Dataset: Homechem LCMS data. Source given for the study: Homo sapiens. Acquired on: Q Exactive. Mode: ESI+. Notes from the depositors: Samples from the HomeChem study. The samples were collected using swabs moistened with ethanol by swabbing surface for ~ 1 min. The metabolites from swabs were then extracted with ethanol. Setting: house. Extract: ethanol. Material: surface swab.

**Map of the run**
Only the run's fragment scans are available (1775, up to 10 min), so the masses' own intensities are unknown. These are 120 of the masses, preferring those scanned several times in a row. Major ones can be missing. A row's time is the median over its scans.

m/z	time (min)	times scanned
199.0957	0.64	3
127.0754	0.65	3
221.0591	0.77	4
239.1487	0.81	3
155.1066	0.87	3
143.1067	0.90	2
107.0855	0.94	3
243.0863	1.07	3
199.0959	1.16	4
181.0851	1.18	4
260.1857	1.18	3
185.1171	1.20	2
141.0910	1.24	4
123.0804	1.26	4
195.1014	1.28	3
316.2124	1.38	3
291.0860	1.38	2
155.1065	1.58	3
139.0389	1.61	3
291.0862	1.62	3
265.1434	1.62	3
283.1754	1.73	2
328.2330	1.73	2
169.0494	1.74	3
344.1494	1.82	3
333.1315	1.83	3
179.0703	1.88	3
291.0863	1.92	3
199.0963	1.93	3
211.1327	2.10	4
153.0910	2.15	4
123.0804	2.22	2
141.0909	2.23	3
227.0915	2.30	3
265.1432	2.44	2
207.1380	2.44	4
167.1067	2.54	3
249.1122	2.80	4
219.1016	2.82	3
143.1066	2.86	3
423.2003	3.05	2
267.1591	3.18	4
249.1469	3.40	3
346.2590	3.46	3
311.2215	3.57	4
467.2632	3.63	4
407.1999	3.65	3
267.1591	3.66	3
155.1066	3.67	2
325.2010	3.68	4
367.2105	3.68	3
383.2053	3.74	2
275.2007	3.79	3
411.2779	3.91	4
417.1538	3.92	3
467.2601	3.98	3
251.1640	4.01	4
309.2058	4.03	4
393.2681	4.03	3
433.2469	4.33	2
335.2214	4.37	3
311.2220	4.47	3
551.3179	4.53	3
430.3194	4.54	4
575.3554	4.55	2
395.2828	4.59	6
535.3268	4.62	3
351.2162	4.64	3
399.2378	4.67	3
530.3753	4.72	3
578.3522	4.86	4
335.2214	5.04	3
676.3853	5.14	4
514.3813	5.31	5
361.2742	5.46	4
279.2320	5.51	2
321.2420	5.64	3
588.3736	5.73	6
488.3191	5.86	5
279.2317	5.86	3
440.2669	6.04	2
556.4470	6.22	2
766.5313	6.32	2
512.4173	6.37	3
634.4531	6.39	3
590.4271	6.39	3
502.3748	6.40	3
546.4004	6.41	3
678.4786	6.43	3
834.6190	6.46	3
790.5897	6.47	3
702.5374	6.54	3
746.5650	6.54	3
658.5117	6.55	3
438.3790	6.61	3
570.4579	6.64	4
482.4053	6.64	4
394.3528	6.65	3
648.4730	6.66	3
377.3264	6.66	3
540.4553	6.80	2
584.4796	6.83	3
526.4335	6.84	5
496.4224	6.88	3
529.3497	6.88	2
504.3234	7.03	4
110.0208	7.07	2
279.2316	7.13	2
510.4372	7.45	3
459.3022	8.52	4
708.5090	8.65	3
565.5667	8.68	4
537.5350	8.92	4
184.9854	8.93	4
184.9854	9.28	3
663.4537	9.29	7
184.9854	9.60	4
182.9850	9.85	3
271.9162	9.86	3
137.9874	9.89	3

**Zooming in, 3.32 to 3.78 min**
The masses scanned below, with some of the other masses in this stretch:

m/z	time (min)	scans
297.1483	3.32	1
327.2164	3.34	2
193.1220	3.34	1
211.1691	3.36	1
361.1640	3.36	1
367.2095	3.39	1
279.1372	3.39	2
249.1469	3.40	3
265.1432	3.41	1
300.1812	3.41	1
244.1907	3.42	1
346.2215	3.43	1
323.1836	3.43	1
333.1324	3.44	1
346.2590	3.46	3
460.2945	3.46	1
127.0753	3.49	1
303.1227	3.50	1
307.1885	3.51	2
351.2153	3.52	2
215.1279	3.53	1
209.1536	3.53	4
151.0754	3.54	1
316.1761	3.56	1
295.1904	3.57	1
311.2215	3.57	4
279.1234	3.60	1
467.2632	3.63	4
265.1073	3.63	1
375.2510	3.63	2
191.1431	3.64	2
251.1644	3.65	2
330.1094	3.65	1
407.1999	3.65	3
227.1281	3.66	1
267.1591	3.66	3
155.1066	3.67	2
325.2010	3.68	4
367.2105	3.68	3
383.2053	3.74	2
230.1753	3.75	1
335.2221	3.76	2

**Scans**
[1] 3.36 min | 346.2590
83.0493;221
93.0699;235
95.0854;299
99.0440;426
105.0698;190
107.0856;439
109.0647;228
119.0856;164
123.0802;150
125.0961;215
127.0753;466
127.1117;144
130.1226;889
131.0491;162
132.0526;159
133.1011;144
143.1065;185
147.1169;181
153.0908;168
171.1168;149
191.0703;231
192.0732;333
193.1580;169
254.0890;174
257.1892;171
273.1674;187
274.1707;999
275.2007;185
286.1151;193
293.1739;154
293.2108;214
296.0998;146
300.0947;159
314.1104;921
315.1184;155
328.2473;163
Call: Best ion formula, uncertain: C18H36NO5+. (p = 0.78).
Annotated peaks: 83.0493: C5H7O+; 93.0699: C7H9+; 95.0854: C7H11+; 99.0440: C5H7O2+; 105.0698: C8H9+; 107.0856: C8H11+; 109.0647: C7H9O+; 119.0856: C9H11+; 127.0753: C7H11O2+; 127.1117: C8H15O+; 131.0491: C9H7O+; 133.1011: C10H13+; 143.1065: C8H15O2+; 147.1169: C11H15+; 153.0908: C9H13O2+; 171.1168: C13H15+; 257.1892: C18H25O+; 275.2007: C18H27O2+; 293.2108: C18H29O3+ (2 H2O + NH3 lost); 328.2473: C18H34NO4+ (H2O lost)

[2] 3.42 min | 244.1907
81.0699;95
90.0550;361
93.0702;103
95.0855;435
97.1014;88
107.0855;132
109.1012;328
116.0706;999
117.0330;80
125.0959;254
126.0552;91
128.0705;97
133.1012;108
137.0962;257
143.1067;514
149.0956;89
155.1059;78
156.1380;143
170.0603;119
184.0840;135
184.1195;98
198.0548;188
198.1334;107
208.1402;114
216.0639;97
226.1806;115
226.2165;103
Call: Likely formula C13H25NO3 ([M+H]+, ion C13H26NO3+). (p = 0.72).
Ranked candidates for C13H25NO3 [M+H]+: 0.06 Val-C8:0, CCCCCCCC(=O)NC(C(=O)O)C(C)C; 0.04 Ala-C10:0, CCCCCCCCCC(=O)NC(C)C(=O)O; 0.90 not listed
Annotated peaks: 81.0699: C6H9+ (C7H17NO3 lost); 90.0550: C3H8NO2+ (C10H18O lost); 93.0702: C7H9+; 95.0855: C7H11+ (C6H15NO3 lost); 97.1014: C7H13+ (C6H13NO3 lost); 107.0855: C8H11+; 109.1012: C8H13+ (C5H13NO3 lost); 116.0706: C5H10NO2+ (C8H16O lost); 126.0552: C6H8NO2+; 128.0705: C6H10NO2+ (C7H16O lost); 133.1012: C10H13+; 143.1067: C8H15O2+ (C5H11NO lost); 149.0956: C10H13O+; 155.1059: C9H15O2+ (C4H11NO lost); 156.1380: C9H18NO+ (C4H8O2 lost); 226.1806: C13H24NO2+ (H2O lost)

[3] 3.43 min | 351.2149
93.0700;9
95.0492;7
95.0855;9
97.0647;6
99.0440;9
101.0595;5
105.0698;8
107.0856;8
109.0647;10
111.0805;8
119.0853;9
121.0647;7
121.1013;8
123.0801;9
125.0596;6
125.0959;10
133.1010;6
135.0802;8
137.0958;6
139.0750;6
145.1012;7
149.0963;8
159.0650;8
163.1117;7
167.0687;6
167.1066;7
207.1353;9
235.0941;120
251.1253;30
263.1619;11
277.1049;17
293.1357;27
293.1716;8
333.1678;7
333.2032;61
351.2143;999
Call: Best ion formula, uncertain: C18H32NaO5+. (p = 0.61).
Annotated peaks: 93.0700: C7H9+; 95.0492: C6H7O+; 95.0855: C7H11+; 97.0647: C6H9O+; 99.0440: C5H7O2+; 101.0595: C5H9O2+; 105.0698: C8H9+; 107.0856: C8H11+; 109.0647: C7H9O+; 111.0805: C7H11O+; 119.0853: C9H11+; 121.0647: C8H9O+; 125.0596: C7H9O2+; 133.1010: C10H13+; 137.0958: C9H13O+; 139.0750: C8H11O2+; 145.1012: C11H13+; 149.0963: C10H13O+; 159.0650: C7H11O4+ (C11H21NaO lost); 163.1117: C11H15O+; 167.0687: C7H12NaO3+ (C11H20O2 lost); 167.1066: C10H15O2+ (C8H17NaO3 lost); 207.1353: C11H20NaO2+ (C7H12O3 lost); 235.0941: C11H16NaO4+ (C7H16O lost); 251.1253: C12H20NaO4+ (C6H12O lost); 263.1619: C14H24NaO3+ (C4H8O2 lost); 293.1357: C14H22NaO5+ (C4H10 lost); 293.1716: C15H26NaO4+ (C3H6O lost); 333.2032: C18H30NaO4+ (H2O lost); 351.2143: C18H32NaO5+ precursor

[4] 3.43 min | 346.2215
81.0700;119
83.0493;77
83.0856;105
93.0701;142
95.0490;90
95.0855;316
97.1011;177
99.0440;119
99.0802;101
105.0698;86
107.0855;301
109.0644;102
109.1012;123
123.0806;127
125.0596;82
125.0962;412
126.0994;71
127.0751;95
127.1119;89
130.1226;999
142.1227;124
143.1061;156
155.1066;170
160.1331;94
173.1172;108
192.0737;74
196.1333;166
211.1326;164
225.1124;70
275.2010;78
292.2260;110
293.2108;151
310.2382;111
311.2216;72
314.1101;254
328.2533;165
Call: The ion is C17H32NO6+. This scan alone may not settle the call. (p = 0.91).
Annotated peaks: 81.0700: C6H9+; 83.0493: C5H7O+; 83.0856: C6H11+; 93.0701: C7H9+; 95.0490: C6H7O+; 95.0855: C7H11+; 97.1011: C7H13+; 99.0440: C5H7O2+; 99.0802: C6H11O+; 105.0698: C8H9+; 107.0855: C8H11+; 109.0644: C7H9O+; 109.1012: C8H13+; 125.0596: C7H9O2+; 127.0751: C7H11O2+; 127.1119: C8H15O+; 143.1061: C8H15O2+; 155.1066: C9H15O2+ (C8H17NO4 lost); 160.1331: C8H18NO2+ (C9H14O4 lost); 173.1172: C9H17O3+ (C8H15NO3 lost); 196.1333: C11H18NO2+ (C6H14O4 lost); 211.1326: C12H19O3+ (C5H13NO3 lost)

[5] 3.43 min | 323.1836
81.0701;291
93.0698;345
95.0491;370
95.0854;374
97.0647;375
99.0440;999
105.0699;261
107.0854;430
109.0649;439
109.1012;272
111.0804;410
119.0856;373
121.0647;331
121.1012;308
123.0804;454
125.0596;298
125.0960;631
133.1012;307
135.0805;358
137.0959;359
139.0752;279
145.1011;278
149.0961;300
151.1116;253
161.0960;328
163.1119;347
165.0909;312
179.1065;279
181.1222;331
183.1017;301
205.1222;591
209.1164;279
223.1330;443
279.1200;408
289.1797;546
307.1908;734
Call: Best ion formula, uncertain: C18H27O5+. This scan alone may not settle the call. (p = 0.82).
Annotated peaks: 81.0701: C6H9+; 93.0698: C7H9+; 95.0491: C6H7O+; 95.0854: C7H11+; 97.0647: C6H9O+; 99.0440: C5H7O2+; 105.0699: C8H9+; 107.0854: C8H11+; 109.0649: C7H9O+; 109.1012: C8H13+; 111.0804: C7H11O+; 119.0856: C9H11+; 121.0647: C8H9O+; 125.0596: C7H9O2+ (C11H18O3 lost); 133.1012: C10H13+ (C8H14O5 lost); 137.0959: C9H13O+ (C9H14O4 lost); 139.0752: C8H11O2+ (C10H16O3 lost); 145.1011: C11H13+ (C7H14O5 lost); 149.0961: C10H13O+ (C8H14O4 lost); 151.1116: C10H15O+ (C8H12O4 lost); 161.0960: C11H13O+ (C7H14O4 lost); 163.1119: C11H15O+ (C7H12O4 lost); 165.0909: C10H13O2+ (C8H14O3 lost); 179.1065: C11H15O2+ (C7H12O3 lost); 181.1222: C11H17O2+ (C7H10O3 lost); 183.1017: C10H15O3+ (C8H12O2 lost); 205.1222: C13H17O2+ (C5H10O3 lost); 209.1164: C12H17O3+ (C6H10O2 lost); 223.1330: C13H19O3+ (C5H8O2 lost)

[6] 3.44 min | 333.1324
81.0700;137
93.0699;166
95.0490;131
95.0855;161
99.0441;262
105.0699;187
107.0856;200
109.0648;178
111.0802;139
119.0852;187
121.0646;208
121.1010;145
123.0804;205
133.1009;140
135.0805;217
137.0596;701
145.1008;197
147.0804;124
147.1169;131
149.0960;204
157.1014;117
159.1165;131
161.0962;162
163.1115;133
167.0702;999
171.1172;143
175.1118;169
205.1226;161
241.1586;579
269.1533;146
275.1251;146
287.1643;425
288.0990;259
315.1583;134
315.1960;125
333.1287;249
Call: The ion is C18H21O6+. This scan alone may not settle the call. (p = 0.94).
Annotated peaks: 81.0700: C6H9+; 93.0699: C7H9+; 95.0490: C6H7O+; 95.0855: C7H11+; 99.0441: C5H7O2+; 105.0699: C8H9+; 107.0856: C8H11+; 109.0648: C7H9O+; 111.0802: C7H11O+; 119.0852: C9H11+; 121.0646: C8H9O+; 133.1009: C10H13+; 137.0596: C8H9O2+ (C10H12O4 lost); 145.1008: C11H13+ (C7H8O6 lost); 147.0804: C10H11O+ (C8H10O5 lost); 147.1169: C11H15+ (C7H6O6 lost); 149.0960: C10H13O+ (C8H8O5 lost); 157.1014: C12H13+ (C6H8O6 lost); 159.1165: C12H15+ (C6H6O6 lost); 161.0962: C11H13O+ (C7H8O5 lost); 163.1115: C11H15O+ (C7H6O5 lost); 167.0702: C9H11O3+ (C9H10O3 lost); 171.1172: C13H15+ (C5H6O6 lost); 175.1118: C12H15O+ (C6H6O5 lost); 205.1226: C13H17O2+ (C5H4O4 lost); 288.0990: C16H16O5+•

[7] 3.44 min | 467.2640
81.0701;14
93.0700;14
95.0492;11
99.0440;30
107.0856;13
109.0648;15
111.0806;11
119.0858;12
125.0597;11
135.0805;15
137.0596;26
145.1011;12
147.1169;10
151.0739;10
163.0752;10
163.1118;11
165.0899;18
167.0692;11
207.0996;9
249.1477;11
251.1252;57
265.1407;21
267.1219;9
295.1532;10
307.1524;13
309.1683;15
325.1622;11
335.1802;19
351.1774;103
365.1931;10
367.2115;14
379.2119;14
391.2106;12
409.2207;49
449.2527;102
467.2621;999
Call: Precursor loses H2O to 449.2527. Fragments with one fitting formula: 163.1118 C11H15O+, 147.1169 C11H15+, 145.1011 C11H13+, 125.0597 C7H9O2+, 119.0858 C9H11+, 111.0806 C7H11O+, 109.0648 C7H9O+, 107.0856 C8H11+, 99.0440 C5H7O2+, 95.0492 C6H7O+, 93.0700 C7H9+, 81.0701 C6H9+.

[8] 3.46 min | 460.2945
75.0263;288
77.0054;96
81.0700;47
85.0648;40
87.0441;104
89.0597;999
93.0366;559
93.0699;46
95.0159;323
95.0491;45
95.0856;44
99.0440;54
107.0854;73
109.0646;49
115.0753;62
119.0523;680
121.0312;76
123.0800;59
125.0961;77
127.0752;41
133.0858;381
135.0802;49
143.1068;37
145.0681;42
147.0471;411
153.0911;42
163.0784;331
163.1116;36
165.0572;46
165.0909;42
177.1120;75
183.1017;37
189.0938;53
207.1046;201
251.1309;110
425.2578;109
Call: Precursor loses H2O + NH3 to 425.2578. Fragments with one fitting formula: 133.0858 C6H13O3+, 115.0753 C6H11O2+, 107.0854 C8H11+, 99.0440 C5H7O2+, 89.0597 C4H9O2+, 87.0441 C4H7O2+. Possible markers: 133.0858 (polyethylene glycol unit), 89.0597 (polyethylene glycol unit).

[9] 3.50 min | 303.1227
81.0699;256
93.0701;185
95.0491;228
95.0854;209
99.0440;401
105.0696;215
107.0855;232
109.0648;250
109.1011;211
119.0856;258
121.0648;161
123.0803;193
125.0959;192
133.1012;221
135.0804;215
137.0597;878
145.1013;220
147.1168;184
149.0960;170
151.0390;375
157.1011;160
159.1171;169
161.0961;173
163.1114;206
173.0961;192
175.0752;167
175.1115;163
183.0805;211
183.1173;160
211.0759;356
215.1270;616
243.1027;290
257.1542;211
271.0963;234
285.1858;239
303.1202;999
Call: Precursor loses CH4O to 271.0963, C2H4O2 to 243.1027. Tentative formulas, best first: C17H19O5+, score 0.84. Under C17H19O5+: assigned product ions: 271.0963 C16H15O4+, 243.1027 C15H15O3+, 211.0759 C14H11O2+, 183.1173 C14H15+, 183.0805 C13H11O+, 175.1115 C12H15O+, 175.0752 C11H11O2+, 173.0961 C12H13O+, 163.1114 C11H15O+, 161.0961 C11H13O+, 159.1171 C12H15+, 157.1011 C12H13+, 151.0390 C8H7O3+, 149.0960 C10H13O+, 147.1168 C11H15+, 145.1013 C11H13+, 137.0597 C8H9O2+, 133.1012 C10H13+, 121.0648 C8H9O+, 119.0856 C9H11+, 109.1011 C8H13+, 109.0648 C7H9O+, 107.0855 C8H11+, 105.0696 C8H9+, 99.0440 C5H7O2+, 95.0854 C7H11+, 95.0491 C6H7O+, 93.0701 C7H9+, 81.0699 C6H9+.

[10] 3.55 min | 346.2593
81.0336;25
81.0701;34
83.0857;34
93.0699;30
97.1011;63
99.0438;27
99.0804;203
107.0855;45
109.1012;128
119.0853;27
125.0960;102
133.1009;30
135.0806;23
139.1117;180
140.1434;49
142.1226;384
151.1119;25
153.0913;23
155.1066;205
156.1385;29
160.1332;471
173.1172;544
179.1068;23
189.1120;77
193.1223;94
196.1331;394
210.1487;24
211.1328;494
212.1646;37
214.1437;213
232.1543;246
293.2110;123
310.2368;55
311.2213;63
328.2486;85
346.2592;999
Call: Likely formula C18H35NO5 ([M+H]+, ion C18H36NO5+). (p = 0.89).
Annotated peaks: 81.0336: C5H5O+; 81.0701: C6H9+; 83.0857: C6H11+; 93.0699: C7H9+; 97.1011: C7H13+; 99.0438: C5H7O2+; 99.0804: C6H11O+; 107.0855: C8H11+; 109.1012: C8H13+; 119.0853: C9H11+; 133.1009: C10H13+; 139.1117: C9H15O+; 140.1434: C9H18N+; 142.1226: C8H16NO+; 151.1119: C10H15O+; 153.0913: C9H13O2+; 155.1066: C9H15O2+ (C9H21NO3 lost); 156.1385: C9H18NO+ (C9H18O4 lost); 160.1332: C8H18NO2+ (C10H18O3 lost); 173.1172: C9H17O3+ (C9H19NO2 lost); 179.1068: C11H15O2+; 189.1120: C9H17O4+ (C9H19NO lost); 212.1646: C12H22NO2+ (C6H14O3 lost); 214.1437: C11H20NO3+ (C7H16O2 lost); 232.1543: C11H22NO4+ (C7H14O lost); 293.2110: C18H29O3+ (2 H2O + NH3 lost); 310.2368: C18H32NO3+ (2 H2O lost); 311.2213: C18H31O4+ (H2O + NH3 lost); 328.2486: C18H34NO4+ (H2O lost); 346.2592: C18H36NO5+ precursor

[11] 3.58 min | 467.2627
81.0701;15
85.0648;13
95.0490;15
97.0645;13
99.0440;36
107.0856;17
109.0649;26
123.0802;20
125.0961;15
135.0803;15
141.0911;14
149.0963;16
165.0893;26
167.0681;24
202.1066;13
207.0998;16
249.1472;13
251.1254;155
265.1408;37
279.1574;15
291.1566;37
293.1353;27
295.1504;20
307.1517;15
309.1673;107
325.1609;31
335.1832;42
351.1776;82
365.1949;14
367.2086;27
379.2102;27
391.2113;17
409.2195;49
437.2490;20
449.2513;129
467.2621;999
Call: Best ion formula, uncertain: C23H40NaO8+. This scan alone may not settle the call. (p = 0.72).
Annotated peaks: 81.0701: C6H9+; 85.0648: C5H9O+; 95.0490: C6H7O+; 97.0645: C6H9O+; 99.0440: C5H7O2+; 107.0856: C8H11+; 109.0649: C7H9O+; 141.0911: C8H13O2+; 149.0963: C10H13O+; 165.0893: C8H14NaO2+; 167.0681: C7H12NaO3+; 207.0998: C10H16NaO3+; 251.1254: C12H20NaO4+; 265.1408: C13H22NaO4+; 279.1574: C14H24NaO4+ (C9H16O4 lost); 291.1566: C15H24NaO4+ (C8H16O4 lost); 293.1353: C14H22NaO5+ (C9H18O3 lost); 295.1504: C14H24NaO5+ (C9H16O3 lost); 307.1517: C15H24NaO5+ (C8H16O3 lost); 309.1673: C15H26NaO5+ (C8H14O3 lost); 325.1609: C15H26NaO6+ (C8H14O2 lost); 335.1832: C17H28NaO5+ (C6H12O3 lost); 351.1776: C17H28NaO6+ (C6H12O2 lost); 367.2086: C18H32NaO6+ (C5H8O2 lost); 409.2195: C20H34NaO7+ (C3H6O lost); 437.2490: C22H38NaO7+ (CH2O lost); 449.2513: C23H38NaO7+ (H2O lost); 467.2621: C23H40NaO8+ precursor

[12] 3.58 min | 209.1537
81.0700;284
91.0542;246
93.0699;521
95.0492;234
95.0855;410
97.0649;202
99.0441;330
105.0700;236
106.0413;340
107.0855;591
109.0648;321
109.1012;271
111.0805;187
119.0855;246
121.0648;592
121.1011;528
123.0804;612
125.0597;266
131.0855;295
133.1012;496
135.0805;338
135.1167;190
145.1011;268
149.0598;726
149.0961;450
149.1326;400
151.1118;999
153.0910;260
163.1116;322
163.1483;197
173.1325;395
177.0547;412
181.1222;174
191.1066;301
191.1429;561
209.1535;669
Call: Likely formula C13H20O2 ([M+H]+, ion C13H21O2+). (p = 0.83).
Annotated peaks: 81.0700: C6H9+ (C7H12O2 lost); 91.0542: C7H7+ (C6H14O2 lost); 93.0699: C7H9+ (C6H12O2 lost); 95.0492: C6H7O+ (C7H14O lost); 95.0855: C7H11+ (C6H10O2 lost); 97.0649: C6H9O+ (C7H12O lost); 99.0441: C5H7O2+ (C8H14 lost); 105.0700: C8H9+ (C5H12O2 lost); 106.0413: C7H6O+•; 107.0855: C8H11+ (C5H10O2 lost); 109.0648: C7H9O+ (C6H12O lost); 109.1012: C8H13+ (C5H8O2 lost); 111.0805: C7H11O+ (C6H10O lost); 119.0855: C9H11+ (C4H10O2 lost); 121.0648: C8H9O+ (C5H12O lost); 125.0597: C7H9O2+ (C6H12 lost); 131.0855: C10H11+; 133.1012: C10H13+ (C3H8O2 lost); 135.1167: C10H15+ (C3H6O2 lost); 145.1011: C11H13+; 149.0961: C10H13O+ (C3H8O lost); 149.1326: C11H17+ (C2H4O2 lost); 151.1118: C10H15O+ (C3H6O lost); 153.0910: C9H13O2+ (C4H8 lost); 163.1116: C11H15O+ (C2H6O lost); 163.1483: C12H19+ (CH2O2 lost); 173.1325: C13H17+ (2 H2O lost); 181.1222: C11H17O2+ (C2H4 lost); 191.1429: C13H19O+ (H2O lost); 209.1535: C13H21O2+ precursor

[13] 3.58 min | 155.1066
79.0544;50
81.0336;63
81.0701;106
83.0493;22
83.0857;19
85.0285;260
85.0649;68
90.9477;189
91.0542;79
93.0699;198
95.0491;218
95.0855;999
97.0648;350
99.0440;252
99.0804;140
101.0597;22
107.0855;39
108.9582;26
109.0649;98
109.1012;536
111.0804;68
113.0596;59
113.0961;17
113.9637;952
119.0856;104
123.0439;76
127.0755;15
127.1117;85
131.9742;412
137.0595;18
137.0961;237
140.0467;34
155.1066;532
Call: Likely formula C9H14O2 ([M+H]+, ion C9H15O2+). (p = 0.85).
Ranked candidates for C9H14O2 [M+H]+: 0.08 4-Oxo-2-nonenal, CCCCCC(=O)C=CC=O; 0.08 5-pentyl-3H-furan-2-one, CCCCCC1=CCC(=O)O1; 0.03 2-propan-2-ylcyclohexane-1,4-dione, CC(C)C1CC(=O)CCC1=O; 0.81 not listed
Annotated peaks: 79.0544: C6H7+ (C3H8O2 lost); 81.0336: C5H5O+ (C4H10O lost); 81.0701: C6H9+ (C3H6O2 lost); 85.0285: C4H5O2+ (C5H10 lost); 85.0649: C5H9O+ (C4H6O lost); 91.0542: C7H7+; 93.0699: C7H9+ (C2H6O2 lost); 95.0491: C6H7O+ (C3H8O lost); 95.0855: C7H11+ (C2H4O2 lost); 97.0648: C6H9O+ (C3H6O lost); 99.0440: C5H7O2+ (C4H8 lost); 99.0804: C6H11O+ (C3H4O lost); 109.0649: C7H9O+ (C2H6O lost); 109.1012: C8H13+ (CH2O2 lost); 111.0804: C7H11O+ (C2H4O lost); 113.0596: C6H9O2+ (C3H6 lost); 119.0856: C9H11+ (2 H2O lost); 127.1117: C8H15O+ (CO lost); 137.0961: C9H13O+ (H2O lost); 155.1066: C9H15O2+ precursor

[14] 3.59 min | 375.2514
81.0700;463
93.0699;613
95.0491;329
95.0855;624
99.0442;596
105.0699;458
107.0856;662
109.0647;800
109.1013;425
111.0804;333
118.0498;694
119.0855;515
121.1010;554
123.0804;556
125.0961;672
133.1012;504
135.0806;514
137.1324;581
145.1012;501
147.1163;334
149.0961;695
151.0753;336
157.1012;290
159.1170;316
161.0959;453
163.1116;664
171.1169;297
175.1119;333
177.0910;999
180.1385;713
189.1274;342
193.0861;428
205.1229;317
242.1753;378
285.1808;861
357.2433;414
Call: Best ion formula, uncertain: C23H35O4+. This scan alone may not settle the call. (p = 0.79).
Annotated peaks: 81.0700: C6H9+; 93.0699: C7H9+; 95.0491: C6H7O+; 95.0855: C7H11+; 99.0442: C5H7O2+; 105.0699: C8H9+; 107.0856: C8H11+; 109.0647: C7H9O+; 109.1013: C8H13+; 111.0804: C7H11O+; 119.0855: C9H11+; 133.1012: C10H13+; 137.1324: C10H17+; 145.1012: C11H13+; 147.1163: C11H15+; 149.0961: C10H13O+; 151.0753: C9H11O2+; 157.1012: C12H13+; 159.1170: C12H15+; 161.0959: C11H13O+; 163.1116: C11H15O+; 171.1169: C13H15+; 175.1119: C12H15O+; 177.0910: C11H13O2+ (C12H22O2 lost); 189.1274: C13H17O+ (C10H18O3 lost); 193.0861: C11H13O3+ (C12H22O lost); 205.1229: C13H17O2+ (C10H18O2 lost); 357.2433: C23H33O3+ (H2O lost)

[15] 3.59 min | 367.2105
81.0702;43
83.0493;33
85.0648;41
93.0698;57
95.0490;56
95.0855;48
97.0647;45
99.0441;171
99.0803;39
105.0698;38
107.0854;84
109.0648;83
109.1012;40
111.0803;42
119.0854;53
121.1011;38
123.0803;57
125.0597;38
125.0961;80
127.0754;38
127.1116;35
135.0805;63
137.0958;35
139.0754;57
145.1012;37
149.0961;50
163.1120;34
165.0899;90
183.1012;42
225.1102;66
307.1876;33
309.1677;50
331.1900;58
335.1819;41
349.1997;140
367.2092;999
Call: Best ion formula, uncertain: C20H31O6+. This scan alone may not settle the call. (p = 0.84).
Annotated peaks: 81.0702: C6H9+; 83.0493: C5H7O+; 85.0648: C5H9O+; 93.0698: C7H9+; 95.0490: C6H7O+; 95.0855: C7H11+; 97.0647: C6H9O+; 99.0441: C5H7O2+; 99.0803: C6H11O+; 105.0698: C8H9+; 107.0854: C8H11+; 109.0648: C7H9O+; 109.1012: C8H13+; 111.0803: C7H11O+; 119.0854: C9H11+; 125.0597: C7H9O2+; 127.0754: C7H11O2+; 127.1116: C8H15O+; 137.0958: C9H13O+; 139.0754: C8H11O2+; 145.1012: C11H13+; 149.0961: C10H13O+; 163.1120: C11H15O+; 183.1012: C10H15O3+ (C10H16O3 lost); 331.1900: C20H27O4+ (2 H2O lost); 349.1997: C20H29O5+ (H2O lost); 367.2092: C20H31O6+ precursor

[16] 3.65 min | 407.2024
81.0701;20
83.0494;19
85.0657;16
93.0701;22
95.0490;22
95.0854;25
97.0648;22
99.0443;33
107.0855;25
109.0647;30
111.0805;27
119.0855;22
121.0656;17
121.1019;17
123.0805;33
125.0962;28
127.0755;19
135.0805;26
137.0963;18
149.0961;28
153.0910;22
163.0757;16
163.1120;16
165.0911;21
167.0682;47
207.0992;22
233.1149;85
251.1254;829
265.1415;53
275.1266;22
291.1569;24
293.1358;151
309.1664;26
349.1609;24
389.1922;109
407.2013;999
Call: Precursor loses H2O to 389.1922. Tentative formulas, best first: C20H32NaO7+, score 0.41.

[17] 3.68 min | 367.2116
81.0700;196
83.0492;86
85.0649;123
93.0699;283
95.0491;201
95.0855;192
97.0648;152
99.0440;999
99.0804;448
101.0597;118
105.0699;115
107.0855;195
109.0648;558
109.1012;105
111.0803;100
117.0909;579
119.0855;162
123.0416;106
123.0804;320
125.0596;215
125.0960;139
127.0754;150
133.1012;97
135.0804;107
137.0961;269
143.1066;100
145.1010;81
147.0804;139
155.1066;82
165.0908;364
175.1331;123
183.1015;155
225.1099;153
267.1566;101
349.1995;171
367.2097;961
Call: The ion is C20H31O6+. This scan alone may not settle the call. (p = 0.91).
Annotated peaks: 81.0700: C6H9+; 83.0492: C5H7O+; 85.0649: C5H9O+; 93.0699: C7H9+; 95.0491: C6H7O+; 95.0855: C7H11+; 97.0648: C6H9O+; 99.0440: C5H7O2+; 99.0804: C6H11O+; 101.0597: C5H9O2+; 105.0699: C8H9+; 107.0855: C8H11+; 109.0648: C7H9O+; 109.1012: C8H13+; 111.0803: C7H11O+; 117.0909: C6H13O2+; 119.0855: C9H11+; 125.0596: C7H9O2+; 127.0754: C7H11O2+; 133.1012: C10H13+; 137.0961: C9H13O+; 143.1066: C8H15O2+; 145.1010: C11H13+; 147.0804: C10H11O+; 155.1066: C9H15O2+; 165.0908: C10H13O2+; 175.1331: C9H19O3+ (C11H12O3 lost); 183.1015: C10H15O3+ (C10H16O3 lost); 349.1995: C20H29O5+ (H2O lost); 367.2097: C20H31O6+ precursor

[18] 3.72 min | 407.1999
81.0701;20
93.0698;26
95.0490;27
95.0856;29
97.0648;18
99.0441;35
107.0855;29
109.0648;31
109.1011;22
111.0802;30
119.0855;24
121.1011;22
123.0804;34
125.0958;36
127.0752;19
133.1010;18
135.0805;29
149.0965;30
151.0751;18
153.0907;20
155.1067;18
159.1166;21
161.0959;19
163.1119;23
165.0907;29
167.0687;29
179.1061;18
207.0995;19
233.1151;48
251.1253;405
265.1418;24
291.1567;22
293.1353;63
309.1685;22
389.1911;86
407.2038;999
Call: Fragments with one fitting formula: 163.1119 C11H15O+, 159.1166 C12H15+, 149.0965 C10H13O+, 119.0855 C9H11+, 109.1011 C8H13+, 109.0648 C7H9O+, 107.0855 C8H11+, 99.0441 C5H7O2+, 95.0856 C7H11+, 95.0490 C6H7O+, 93.0698 C7H9+.

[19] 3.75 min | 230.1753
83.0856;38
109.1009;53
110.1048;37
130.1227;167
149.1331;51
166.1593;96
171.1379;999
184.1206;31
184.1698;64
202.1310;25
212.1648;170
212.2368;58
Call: Likely formula C12H23NO3 ([M+H]+, ion C12H24NO3+). (p = 0.71).
Annotated peaks: 109.1009: C8H13+ (C4H11NO3 lost); 130.1227: C7H16NO+ (C5H8O2 lost); 149.1331: C11H17+; 166.1593: C11H20N+ (CH2O2 + H2O lost); 171.1379: C10H19O2+ (C2H5NO lost); 184.1698: C11H22NO+ (CH2O2 lost); 212.1648: C12H22NO2+ (H2O lost)

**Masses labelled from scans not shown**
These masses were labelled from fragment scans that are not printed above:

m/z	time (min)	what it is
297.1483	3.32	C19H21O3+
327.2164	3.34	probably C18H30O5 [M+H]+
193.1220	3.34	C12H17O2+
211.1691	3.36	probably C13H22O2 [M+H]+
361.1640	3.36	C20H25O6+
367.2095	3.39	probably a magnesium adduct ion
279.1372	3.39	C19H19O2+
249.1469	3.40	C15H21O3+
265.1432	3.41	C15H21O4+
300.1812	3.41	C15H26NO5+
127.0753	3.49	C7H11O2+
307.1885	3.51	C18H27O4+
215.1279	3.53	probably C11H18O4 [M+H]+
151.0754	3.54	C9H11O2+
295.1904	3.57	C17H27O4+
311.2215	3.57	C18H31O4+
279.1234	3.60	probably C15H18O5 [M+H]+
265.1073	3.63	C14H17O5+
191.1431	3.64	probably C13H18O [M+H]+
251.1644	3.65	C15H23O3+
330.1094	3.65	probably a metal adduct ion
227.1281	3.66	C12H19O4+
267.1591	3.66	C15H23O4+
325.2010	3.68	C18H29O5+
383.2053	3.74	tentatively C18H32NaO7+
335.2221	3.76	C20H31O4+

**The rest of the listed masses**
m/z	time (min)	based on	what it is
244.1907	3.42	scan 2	probably C13H25NO3 [M+H]+
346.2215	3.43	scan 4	probably C17H32NO6+
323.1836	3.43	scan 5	tentatively C18H27O5+
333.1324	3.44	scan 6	probably C18H21O6+
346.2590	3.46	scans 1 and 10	probably C18H35NO5 [M+H]+
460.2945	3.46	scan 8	not assigned
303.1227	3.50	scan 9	not assigned
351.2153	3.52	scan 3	tentatively C18H32NaO5+
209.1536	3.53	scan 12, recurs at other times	probably C13H20O2 [M+H]+ (perhaps background, or a peak's tail)
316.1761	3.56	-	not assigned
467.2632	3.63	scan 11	tentatively C23H40NaO8+
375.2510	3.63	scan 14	tentatively C23H35O4+
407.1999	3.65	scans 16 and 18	not assigned
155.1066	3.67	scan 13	probably C9H14O2 [M+H]+
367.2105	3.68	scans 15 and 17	tentatively C20H31O6+
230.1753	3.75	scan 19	probably C12H23NO3 [M+H]+